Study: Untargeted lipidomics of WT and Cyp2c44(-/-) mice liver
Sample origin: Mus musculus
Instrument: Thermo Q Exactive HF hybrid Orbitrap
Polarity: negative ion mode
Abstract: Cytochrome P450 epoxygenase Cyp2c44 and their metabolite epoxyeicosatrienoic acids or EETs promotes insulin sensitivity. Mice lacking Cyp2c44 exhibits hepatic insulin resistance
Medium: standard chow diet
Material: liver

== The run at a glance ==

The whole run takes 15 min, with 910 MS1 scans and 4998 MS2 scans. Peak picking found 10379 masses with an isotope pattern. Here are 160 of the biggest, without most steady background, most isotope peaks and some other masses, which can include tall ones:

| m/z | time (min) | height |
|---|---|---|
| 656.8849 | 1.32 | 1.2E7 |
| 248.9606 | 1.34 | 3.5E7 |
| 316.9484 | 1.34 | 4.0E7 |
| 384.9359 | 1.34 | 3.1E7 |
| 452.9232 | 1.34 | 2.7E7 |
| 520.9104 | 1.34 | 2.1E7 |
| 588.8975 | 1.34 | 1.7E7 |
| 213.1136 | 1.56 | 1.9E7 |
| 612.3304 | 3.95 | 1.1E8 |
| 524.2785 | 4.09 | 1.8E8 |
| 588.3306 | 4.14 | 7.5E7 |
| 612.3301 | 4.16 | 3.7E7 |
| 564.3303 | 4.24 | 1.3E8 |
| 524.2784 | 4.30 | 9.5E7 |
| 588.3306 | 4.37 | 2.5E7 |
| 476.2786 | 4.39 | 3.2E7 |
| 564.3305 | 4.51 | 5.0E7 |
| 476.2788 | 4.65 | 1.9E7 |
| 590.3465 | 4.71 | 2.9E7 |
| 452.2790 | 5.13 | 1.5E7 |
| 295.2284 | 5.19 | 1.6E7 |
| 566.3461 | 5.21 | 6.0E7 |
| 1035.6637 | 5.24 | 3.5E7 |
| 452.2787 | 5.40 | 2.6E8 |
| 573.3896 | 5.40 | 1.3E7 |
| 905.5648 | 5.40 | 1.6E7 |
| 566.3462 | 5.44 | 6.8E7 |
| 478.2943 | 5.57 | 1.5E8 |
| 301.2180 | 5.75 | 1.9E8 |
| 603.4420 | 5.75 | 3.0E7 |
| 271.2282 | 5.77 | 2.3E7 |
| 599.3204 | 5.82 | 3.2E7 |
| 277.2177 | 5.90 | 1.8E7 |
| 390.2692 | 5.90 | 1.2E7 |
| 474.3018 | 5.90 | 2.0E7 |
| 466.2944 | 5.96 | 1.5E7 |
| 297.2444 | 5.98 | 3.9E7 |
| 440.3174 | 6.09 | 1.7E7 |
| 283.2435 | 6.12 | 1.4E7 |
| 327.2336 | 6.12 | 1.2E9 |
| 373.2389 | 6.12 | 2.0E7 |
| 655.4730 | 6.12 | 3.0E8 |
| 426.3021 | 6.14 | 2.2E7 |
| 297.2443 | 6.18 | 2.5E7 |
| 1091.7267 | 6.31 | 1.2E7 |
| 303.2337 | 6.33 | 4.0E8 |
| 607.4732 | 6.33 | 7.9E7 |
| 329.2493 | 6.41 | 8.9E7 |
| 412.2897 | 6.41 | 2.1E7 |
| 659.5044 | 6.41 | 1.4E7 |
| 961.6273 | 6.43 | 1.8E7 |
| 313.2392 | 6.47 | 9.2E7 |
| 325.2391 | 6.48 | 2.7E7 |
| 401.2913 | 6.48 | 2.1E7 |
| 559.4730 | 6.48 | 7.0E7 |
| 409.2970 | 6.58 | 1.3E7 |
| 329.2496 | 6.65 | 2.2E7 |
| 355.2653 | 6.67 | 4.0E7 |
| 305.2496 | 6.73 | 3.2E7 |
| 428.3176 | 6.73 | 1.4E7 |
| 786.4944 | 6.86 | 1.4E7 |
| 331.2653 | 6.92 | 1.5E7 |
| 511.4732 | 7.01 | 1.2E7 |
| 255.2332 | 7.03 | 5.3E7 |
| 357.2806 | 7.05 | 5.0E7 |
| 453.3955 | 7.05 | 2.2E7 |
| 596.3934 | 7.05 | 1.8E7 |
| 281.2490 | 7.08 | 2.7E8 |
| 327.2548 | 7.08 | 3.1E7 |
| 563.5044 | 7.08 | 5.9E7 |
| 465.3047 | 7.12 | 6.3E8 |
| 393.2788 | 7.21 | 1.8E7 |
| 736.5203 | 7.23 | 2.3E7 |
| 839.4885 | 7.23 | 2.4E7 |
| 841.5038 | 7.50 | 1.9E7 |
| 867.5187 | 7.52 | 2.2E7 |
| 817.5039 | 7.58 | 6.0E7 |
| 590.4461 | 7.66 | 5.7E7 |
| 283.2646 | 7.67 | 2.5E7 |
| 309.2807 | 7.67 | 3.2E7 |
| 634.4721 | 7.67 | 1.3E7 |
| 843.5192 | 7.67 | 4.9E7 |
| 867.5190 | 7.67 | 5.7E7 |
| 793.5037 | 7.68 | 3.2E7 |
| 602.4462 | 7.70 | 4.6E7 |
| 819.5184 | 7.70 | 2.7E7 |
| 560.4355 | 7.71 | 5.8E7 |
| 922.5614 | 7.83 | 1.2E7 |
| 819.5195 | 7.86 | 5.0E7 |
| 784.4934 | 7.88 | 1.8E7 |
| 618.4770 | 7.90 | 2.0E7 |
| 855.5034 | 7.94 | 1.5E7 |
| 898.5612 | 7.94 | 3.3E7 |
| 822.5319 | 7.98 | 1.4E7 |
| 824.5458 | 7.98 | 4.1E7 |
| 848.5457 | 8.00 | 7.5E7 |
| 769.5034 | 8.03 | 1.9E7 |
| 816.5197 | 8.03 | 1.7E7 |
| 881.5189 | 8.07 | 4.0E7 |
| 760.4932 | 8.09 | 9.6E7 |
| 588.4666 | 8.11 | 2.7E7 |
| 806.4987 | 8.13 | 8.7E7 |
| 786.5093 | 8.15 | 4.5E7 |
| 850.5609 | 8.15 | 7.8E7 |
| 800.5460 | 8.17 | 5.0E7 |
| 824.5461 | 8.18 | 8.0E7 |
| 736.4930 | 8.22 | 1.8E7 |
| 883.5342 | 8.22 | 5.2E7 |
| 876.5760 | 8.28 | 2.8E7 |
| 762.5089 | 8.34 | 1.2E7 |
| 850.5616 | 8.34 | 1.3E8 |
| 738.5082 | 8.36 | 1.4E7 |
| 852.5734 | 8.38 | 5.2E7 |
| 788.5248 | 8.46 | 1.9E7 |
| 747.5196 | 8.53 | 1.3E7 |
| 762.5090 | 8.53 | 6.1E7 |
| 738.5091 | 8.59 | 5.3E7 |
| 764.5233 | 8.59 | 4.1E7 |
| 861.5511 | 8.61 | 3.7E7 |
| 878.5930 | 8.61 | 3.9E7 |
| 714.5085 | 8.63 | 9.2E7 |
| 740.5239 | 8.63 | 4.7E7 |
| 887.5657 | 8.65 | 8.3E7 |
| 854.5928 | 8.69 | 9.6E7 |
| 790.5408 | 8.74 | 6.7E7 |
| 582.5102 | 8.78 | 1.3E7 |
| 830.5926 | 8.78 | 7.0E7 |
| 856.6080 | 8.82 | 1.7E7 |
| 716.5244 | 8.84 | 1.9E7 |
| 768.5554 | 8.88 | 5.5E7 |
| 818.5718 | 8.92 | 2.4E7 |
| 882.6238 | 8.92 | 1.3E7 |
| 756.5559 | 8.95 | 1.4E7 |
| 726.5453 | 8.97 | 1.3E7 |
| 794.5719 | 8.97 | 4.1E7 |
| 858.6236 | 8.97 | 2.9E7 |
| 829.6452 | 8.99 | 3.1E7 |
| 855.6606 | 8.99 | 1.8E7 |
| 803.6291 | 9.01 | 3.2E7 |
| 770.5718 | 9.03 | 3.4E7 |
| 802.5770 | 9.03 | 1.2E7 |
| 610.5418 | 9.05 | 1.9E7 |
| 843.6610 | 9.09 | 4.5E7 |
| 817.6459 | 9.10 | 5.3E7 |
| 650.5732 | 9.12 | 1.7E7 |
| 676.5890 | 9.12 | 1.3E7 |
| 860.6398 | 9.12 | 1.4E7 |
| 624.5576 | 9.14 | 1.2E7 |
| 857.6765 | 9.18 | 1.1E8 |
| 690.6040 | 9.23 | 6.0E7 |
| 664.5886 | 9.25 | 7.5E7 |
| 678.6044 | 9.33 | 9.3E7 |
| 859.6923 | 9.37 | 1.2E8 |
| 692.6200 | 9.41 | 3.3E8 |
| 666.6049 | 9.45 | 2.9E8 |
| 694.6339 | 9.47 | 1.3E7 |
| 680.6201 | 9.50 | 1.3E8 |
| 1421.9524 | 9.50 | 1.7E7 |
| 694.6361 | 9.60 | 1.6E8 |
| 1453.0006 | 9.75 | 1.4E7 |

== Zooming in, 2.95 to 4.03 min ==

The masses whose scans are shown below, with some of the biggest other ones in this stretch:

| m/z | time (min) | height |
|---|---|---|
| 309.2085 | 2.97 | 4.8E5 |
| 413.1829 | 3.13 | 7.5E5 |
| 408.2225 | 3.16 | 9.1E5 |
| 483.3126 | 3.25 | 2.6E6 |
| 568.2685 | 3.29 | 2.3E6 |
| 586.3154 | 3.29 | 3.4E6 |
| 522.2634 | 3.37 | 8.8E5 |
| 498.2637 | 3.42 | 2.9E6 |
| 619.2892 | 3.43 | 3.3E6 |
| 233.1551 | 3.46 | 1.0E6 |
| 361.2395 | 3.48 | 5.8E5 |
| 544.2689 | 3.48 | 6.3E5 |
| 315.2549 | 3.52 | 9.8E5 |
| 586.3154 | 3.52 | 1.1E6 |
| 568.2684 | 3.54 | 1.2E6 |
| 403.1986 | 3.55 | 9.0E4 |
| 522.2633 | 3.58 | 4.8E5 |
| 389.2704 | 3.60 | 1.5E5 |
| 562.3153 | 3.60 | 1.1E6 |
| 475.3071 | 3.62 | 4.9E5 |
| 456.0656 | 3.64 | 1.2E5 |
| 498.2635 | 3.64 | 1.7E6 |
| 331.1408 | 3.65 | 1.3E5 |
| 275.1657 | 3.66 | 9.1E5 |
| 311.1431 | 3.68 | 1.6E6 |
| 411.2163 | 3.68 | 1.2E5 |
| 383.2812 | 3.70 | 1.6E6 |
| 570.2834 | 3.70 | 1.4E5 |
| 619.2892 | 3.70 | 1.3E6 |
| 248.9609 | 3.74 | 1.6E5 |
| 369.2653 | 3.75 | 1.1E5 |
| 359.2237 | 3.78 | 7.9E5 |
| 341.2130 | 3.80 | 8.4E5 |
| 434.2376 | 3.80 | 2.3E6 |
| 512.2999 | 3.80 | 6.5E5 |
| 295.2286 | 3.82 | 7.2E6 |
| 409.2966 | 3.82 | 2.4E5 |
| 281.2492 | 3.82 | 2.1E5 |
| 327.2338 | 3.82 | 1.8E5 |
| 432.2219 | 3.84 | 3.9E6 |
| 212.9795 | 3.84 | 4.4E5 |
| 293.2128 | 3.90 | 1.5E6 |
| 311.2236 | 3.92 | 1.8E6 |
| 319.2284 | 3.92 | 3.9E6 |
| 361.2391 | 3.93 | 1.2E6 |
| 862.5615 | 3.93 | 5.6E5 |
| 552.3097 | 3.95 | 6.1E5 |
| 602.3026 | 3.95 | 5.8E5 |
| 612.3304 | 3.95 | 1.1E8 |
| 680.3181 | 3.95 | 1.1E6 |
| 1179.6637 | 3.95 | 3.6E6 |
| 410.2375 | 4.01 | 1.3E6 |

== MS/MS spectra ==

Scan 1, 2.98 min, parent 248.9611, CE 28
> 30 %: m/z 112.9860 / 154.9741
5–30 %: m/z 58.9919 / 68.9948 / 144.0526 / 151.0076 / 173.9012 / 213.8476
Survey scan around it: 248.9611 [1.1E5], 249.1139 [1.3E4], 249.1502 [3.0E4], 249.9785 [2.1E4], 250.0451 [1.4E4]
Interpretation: Likely inorganic or metal-containing ion. (p = 0.80)

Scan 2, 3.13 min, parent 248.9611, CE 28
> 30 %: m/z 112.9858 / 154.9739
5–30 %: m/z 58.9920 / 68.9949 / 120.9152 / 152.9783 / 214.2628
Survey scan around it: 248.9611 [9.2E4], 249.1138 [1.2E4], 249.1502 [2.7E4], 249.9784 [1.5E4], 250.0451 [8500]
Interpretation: Likely inorganic or metal-containing ion. (p = 0.80)

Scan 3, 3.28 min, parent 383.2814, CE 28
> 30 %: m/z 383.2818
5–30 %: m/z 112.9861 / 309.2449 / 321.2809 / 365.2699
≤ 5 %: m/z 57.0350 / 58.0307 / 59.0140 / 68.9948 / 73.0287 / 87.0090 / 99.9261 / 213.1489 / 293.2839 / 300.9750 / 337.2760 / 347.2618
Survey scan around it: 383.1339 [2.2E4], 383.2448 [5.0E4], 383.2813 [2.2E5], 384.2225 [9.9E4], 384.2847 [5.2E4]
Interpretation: Composition C22H39O5-; not identified further. (p = 0.96).
Assigned peaks: 383.2818 = C22H39O5- precursor; 365.2699 = C22H37O4- (H2O lost); 337.2760 = C21H37O3- (CH2O2 lost); 321.2809 = C21H37O2- (CH2O3 lost); 309.2449 = C19H33O3- (C3H6O2 lost); 87.0090 = C3H3O3-; 73.0287 = C3H5O2-; 59.0140 = C2H3O2-; 57.0350 = C3H5O-

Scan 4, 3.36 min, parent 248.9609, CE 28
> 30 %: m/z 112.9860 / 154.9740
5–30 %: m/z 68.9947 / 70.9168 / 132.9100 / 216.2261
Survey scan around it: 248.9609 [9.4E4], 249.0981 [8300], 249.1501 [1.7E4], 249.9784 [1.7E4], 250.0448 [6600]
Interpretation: Likely inorganic or metal-containing ion. (p = 0.80)

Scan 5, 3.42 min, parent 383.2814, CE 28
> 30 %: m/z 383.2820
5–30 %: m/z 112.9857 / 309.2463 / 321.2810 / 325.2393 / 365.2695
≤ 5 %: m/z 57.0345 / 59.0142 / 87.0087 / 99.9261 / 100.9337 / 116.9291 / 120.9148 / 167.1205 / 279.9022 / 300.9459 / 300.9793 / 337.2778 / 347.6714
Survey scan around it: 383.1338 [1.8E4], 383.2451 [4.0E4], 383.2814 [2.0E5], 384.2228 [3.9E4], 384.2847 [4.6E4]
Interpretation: Composition C22H39O5-; not identified further. This scan alone may not settle the call. (p = 0.95).
Assigned peaks: 383.2820 = C22H39O5- precursor; 365.2695 = C22H37O4- (H2O lost); 325.2393 = C19H33O4- (C3H6O lost); 321.2810 = C21H37O2- (CH2O3 lost); 87.0087 = C3H3O3-; 59.0142 = C2H3O2-; 57.0345 = C3H5O-

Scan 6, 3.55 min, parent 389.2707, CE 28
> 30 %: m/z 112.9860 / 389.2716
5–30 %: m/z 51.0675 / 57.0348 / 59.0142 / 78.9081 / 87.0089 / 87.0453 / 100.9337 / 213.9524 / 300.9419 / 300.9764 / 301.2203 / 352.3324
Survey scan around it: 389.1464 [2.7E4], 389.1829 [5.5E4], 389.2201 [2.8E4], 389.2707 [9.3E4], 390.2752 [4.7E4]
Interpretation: Composition C24H37O4-; not identified further. This scan alone may not settle the call. The spectrum may be mixed.

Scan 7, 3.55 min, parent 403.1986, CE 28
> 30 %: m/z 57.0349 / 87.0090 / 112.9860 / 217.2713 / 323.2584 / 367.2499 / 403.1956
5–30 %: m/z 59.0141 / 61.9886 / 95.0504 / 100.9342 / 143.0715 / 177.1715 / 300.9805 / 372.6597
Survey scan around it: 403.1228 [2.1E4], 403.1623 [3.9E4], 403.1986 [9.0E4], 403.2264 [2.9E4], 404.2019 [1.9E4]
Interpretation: Tentative composition C19H31O9-. The call may need more than this one scan. Some main peaks are unassigned, so the spectrum may be mixed. The spectrum may be mixed.

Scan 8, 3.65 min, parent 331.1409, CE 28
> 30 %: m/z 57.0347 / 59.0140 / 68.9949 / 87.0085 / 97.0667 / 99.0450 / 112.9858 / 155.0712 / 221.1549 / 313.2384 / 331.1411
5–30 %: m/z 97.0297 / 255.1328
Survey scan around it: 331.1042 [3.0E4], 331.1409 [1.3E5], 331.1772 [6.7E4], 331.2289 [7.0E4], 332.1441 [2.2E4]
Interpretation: Tentative composition C15H23O8-. This scan alone may not settle the call. (p = 0.72) The spectrum may be mixed.
Assigned peaks: 331.1411 = C15H23O8- precursor; 155.0712 = C8H11O3-; 99.0450 = C5H7O2-; 97.0667 = C6H9O-; 97.0297 = C5H5O2-; 87.0085 = C3H3O3-; 59.0140 = C2H3O2-; 57.0347 = C3H5O-

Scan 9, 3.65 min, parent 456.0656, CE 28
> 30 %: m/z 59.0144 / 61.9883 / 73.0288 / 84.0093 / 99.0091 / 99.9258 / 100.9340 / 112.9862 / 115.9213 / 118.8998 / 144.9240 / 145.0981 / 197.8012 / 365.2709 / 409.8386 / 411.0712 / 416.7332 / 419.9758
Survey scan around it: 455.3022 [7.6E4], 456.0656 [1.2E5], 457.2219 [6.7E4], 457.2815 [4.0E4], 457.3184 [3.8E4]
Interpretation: Likely inorganic or metal-containing ion. (p = 0.80)

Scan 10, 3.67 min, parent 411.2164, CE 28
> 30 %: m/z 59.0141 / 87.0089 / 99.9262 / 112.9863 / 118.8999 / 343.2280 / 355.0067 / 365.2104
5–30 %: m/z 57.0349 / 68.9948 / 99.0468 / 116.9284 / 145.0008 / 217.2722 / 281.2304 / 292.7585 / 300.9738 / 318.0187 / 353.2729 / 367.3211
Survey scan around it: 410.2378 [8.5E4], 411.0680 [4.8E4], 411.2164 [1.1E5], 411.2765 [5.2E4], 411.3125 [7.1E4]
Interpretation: Neutral losses: CH2O2 to 365.2104. Low-mass fragments fit 87.0089 C3H3O3-, 59.0141 C2H3O2-, 57.0349 C3H5O-. No confident formula. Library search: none. The spectrum may be mixed.

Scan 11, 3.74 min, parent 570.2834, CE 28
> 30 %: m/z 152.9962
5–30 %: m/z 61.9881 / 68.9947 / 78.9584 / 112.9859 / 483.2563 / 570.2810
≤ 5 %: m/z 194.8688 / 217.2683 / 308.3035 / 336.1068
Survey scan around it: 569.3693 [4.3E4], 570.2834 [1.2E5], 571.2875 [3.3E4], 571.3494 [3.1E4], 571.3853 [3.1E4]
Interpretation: Tentative composition C28H45NO9P-. (p = 0.65). Likely class: Glycerophospholipids.
Assigned peaks: 570.2810 = C28H45NO9P- precursor; 152.9962 = C3H6O5P-; 78.9584 = O3P-

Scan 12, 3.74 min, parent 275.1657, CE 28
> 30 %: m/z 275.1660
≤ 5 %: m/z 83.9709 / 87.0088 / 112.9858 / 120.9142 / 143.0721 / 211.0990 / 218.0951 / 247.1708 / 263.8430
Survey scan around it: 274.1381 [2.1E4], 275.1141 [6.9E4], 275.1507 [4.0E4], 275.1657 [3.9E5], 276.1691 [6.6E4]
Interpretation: Ion C17H23O3-, likely [M-H]- of C17H24O3; structure open. (p = 0.89).
Assigned peaks: 275.1660 = C17H23O3- precursor; 247.1708 = C16H23O2- (CO lost); 218.0951 = C13H14O3-•; 143.0721 = C7H11O3-; 87.0088 = C3H3O3-

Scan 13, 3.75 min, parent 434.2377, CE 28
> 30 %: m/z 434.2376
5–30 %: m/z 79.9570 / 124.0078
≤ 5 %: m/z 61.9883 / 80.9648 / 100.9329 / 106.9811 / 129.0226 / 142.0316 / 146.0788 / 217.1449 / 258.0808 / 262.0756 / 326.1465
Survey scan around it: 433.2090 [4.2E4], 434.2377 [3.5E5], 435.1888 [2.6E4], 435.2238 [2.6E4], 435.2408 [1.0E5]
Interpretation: Tentatively the lipid FA 22:6 amide of taurine (C24H37NO4S, [M-H]-). (p = 0.76).
Assigned peaks: 434.2376 = C24H36NO4S- precursor; 258.0808 = C11H16NO4S-; 217.1449 = C11H21O4-; 124.0078 = C2H6NO3S-; 106.9811 = C2H3O3S-; 80.9648 = HO3S-

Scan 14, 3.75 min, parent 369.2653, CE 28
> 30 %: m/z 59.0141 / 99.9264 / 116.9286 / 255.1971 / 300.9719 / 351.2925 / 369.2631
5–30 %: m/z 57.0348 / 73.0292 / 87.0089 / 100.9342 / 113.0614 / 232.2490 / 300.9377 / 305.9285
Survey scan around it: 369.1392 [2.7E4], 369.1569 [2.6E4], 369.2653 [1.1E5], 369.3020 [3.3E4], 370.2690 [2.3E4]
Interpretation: Tentative composition C21H37O5-. (p = 0.58) The spectrum may be mixed.
Assigned peaks: 369.2631 = C21H37O5- precursor; 255.1971 = C15H27O3-; 113.0614 = C6H9O2-; 87.0089 = C3H3O3-; 73.0292 = C3H5O2-; 59.0141 = C2H3O2-; 57.0348 = C3H5O-

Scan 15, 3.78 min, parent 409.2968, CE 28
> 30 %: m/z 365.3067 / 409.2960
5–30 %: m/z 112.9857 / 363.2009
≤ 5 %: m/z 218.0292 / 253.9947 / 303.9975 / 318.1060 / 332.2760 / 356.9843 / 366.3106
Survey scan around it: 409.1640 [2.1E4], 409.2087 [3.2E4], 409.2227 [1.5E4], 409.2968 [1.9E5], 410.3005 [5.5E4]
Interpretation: Ion C24H41O5-, likely [M-H]- of C24H42O5; structure open. (p = 0.77).
Assigned peaks: 409.2960 = C24H41O5- precursor; 365.3067 = C23H41O3- (CO2 lost)
Structure candidates for C24H42O5 [M-H]-, most likely first: CCCCCCCCCCCCCCCCCC(O)=C1C(=O)OC(C)(C)OC1=O (0.04); CCCCC(CC)CC1(C(=O)O)CC2OC2CC1(CC(CC)CCCC)C(=O)O (0.04); CCCCC(CC)CC1(C(=O)O)CCC2OC2C1(CC(CC)CCCC)C(=O)O (0.04); other (0.88)

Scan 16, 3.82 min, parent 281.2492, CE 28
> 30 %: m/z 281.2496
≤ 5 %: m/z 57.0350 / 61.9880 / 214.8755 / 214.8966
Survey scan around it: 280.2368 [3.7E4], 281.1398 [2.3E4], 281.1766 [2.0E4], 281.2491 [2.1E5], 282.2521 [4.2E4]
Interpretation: Composition C18H33O2-; not identified further. Possibly formed in the source.

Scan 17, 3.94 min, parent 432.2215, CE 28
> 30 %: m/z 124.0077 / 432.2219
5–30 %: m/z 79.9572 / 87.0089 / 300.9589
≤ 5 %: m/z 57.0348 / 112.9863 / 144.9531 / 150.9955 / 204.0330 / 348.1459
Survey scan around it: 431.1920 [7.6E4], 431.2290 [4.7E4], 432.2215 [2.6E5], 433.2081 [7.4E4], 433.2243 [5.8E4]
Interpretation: Tentative composition C22H35NNaO4S-. Another ion of the same compound would help confirm this. (p = 0.72).
Assigned peaks: 432.2219 = C22H35NNaO4S- precursor; 124.0077 = C2H6NO3S-; 87.0089 = C3H3O3-

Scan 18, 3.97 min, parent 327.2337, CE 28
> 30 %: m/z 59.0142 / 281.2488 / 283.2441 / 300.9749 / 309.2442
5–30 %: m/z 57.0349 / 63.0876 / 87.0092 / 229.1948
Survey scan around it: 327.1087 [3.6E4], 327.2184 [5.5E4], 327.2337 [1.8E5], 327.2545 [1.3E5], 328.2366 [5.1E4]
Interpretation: Composition C22H31O2-; not identified further. Possibly formed in the source. The spectrum may be mixed.

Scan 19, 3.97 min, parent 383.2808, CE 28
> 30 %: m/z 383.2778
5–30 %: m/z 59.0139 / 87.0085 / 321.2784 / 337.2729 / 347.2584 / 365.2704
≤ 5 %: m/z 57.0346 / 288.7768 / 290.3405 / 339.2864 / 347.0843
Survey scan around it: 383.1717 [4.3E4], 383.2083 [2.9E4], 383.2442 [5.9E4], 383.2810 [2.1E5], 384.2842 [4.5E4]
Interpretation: Neutral losses: H2O to 365.2704. Low-mass fragments fit 87.0085 C3H3O3-, 59.0139 C2H3O2-, 57.0346 C3H5O-. No confident formula. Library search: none.

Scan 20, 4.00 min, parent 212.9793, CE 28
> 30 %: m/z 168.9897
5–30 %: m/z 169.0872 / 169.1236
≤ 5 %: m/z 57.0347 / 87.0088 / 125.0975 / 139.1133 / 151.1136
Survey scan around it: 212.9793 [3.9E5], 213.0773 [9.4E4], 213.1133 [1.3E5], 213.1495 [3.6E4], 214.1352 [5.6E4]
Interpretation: [M-H]- of C4HF7O2; probably PFBA, O=C(O)C(F)(F)C(F)(F)C(F)(F)F or a near isomer. (p = 0.85). Likely class: Alkyl halides.
Assigned peaks: 168.9897 = C3F7- (CO2 lost)
Structure candidates for C4HF7O2 [M-H]-, most likely first: PFBA, O=C(O)C(F)(F)C(F)(F)C(F)(F)F (0.49); other (0.51)

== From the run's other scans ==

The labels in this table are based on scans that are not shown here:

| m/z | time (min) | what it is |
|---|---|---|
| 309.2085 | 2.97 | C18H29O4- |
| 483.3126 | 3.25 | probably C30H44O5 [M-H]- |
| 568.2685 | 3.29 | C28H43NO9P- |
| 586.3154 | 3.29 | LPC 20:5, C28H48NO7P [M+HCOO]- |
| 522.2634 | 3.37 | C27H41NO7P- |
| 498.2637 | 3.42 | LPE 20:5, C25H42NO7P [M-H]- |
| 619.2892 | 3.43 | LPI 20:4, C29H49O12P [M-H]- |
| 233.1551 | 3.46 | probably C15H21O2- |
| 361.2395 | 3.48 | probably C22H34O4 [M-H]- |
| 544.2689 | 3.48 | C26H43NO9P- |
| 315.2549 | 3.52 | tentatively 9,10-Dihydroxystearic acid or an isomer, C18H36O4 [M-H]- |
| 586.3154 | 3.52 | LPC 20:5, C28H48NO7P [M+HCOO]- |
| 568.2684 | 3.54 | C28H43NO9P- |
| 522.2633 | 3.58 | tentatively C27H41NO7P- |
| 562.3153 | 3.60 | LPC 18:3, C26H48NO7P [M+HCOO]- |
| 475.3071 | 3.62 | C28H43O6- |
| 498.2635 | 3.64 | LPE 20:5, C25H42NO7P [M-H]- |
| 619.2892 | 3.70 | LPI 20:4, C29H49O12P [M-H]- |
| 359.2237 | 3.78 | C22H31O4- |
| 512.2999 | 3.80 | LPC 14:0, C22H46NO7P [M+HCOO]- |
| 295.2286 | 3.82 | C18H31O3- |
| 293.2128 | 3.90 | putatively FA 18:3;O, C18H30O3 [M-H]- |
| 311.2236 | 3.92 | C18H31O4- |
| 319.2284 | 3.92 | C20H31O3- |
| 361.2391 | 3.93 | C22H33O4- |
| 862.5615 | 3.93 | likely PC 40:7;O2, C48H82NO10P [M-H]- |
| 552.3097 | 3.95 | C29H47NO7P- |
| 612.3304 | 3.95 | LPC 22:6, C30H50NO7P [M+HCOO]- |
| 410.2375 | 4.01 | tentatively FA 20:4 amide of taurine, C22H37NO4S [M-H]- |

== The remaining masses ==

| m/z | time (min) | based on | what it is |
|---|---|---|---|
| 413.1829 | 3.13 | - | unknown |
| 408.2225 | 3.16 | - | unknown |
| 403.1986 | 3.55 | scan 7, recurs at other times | tentatively C19H31O9- (the spectrum may be mixed) (perhaps background, or a peak's tail) |
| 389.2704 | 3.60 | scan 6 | probably C24H37O4- (the spectrum may be mixed) |
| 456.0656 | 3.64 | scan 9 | probably an inorganic or metal-containing ion |
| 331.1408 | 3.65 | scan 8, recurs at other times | tentatively C15H23O8- (the spectrum may be mixed) (perhaps background, or a peak's tail) |
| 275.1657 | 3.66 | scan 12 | probably C17H24O3 [M-H]- |
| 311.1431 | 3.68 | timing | probably [M+Cl]- of the molecule that gives 275.1657 (C17H24O3) |
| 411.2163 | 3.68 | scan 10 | unknown |
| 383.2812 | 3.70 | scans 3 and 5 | C22H39O5- |
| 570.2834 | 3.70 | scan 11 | tentatively C28H45NO9P- |
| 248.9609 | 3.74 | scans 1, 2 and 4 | probably an inorganic or metal-containing ion |
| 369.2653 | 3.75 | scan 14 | tentatively C21H37O5- (the spectrum may be mixed) |
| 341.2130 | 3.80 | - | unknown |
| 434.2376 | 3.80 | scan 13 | tentatively FA 22:6 amide of taurine, C24H37NO4S [M-H]- |
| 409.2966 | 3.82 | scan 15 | probably C24H42O5 [M-H]- |
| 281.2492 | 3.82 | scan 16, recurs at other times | probably C18H33O2- (perhaps background, or a peak's tail) |
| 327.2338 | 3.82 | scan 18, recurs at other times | probably C22H31O2- (the spectrum may be mixed) (perhaps background, or a peak's tail) |
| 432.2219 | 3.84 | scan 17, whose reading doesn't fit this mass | unknown |
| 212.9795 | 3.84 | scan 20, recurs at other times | likely PFBA or an isomer, C4HF7O2 [M-H]-, usually a lab contaminant (perhaps background, or a peak's tail) |
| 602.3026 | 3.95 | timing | probably [M+Cl]- of the molecule that gives 612.3304 (LPC 22:6) |
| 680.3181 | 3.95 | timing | probably [M+HCOO+HCOONa]- of the molecule that gives 612.3304 (LPC 22:6) |
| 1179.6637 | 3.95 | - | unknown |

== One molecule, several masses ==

- At 3.66 min, 2 masses probably come from one molecule, C17H24O3: 275.1657 [M-H]- and 311.1431 [M+Cl]-.
- At 3.95 min, 3 masses probably come from one molecule, LPC 22:6 (C30H50NO7P): 612.3304 [M+HCOO]-, 602.3026 [M+Cl]- and 680.3181 [M+HCOO+HCOONa]-.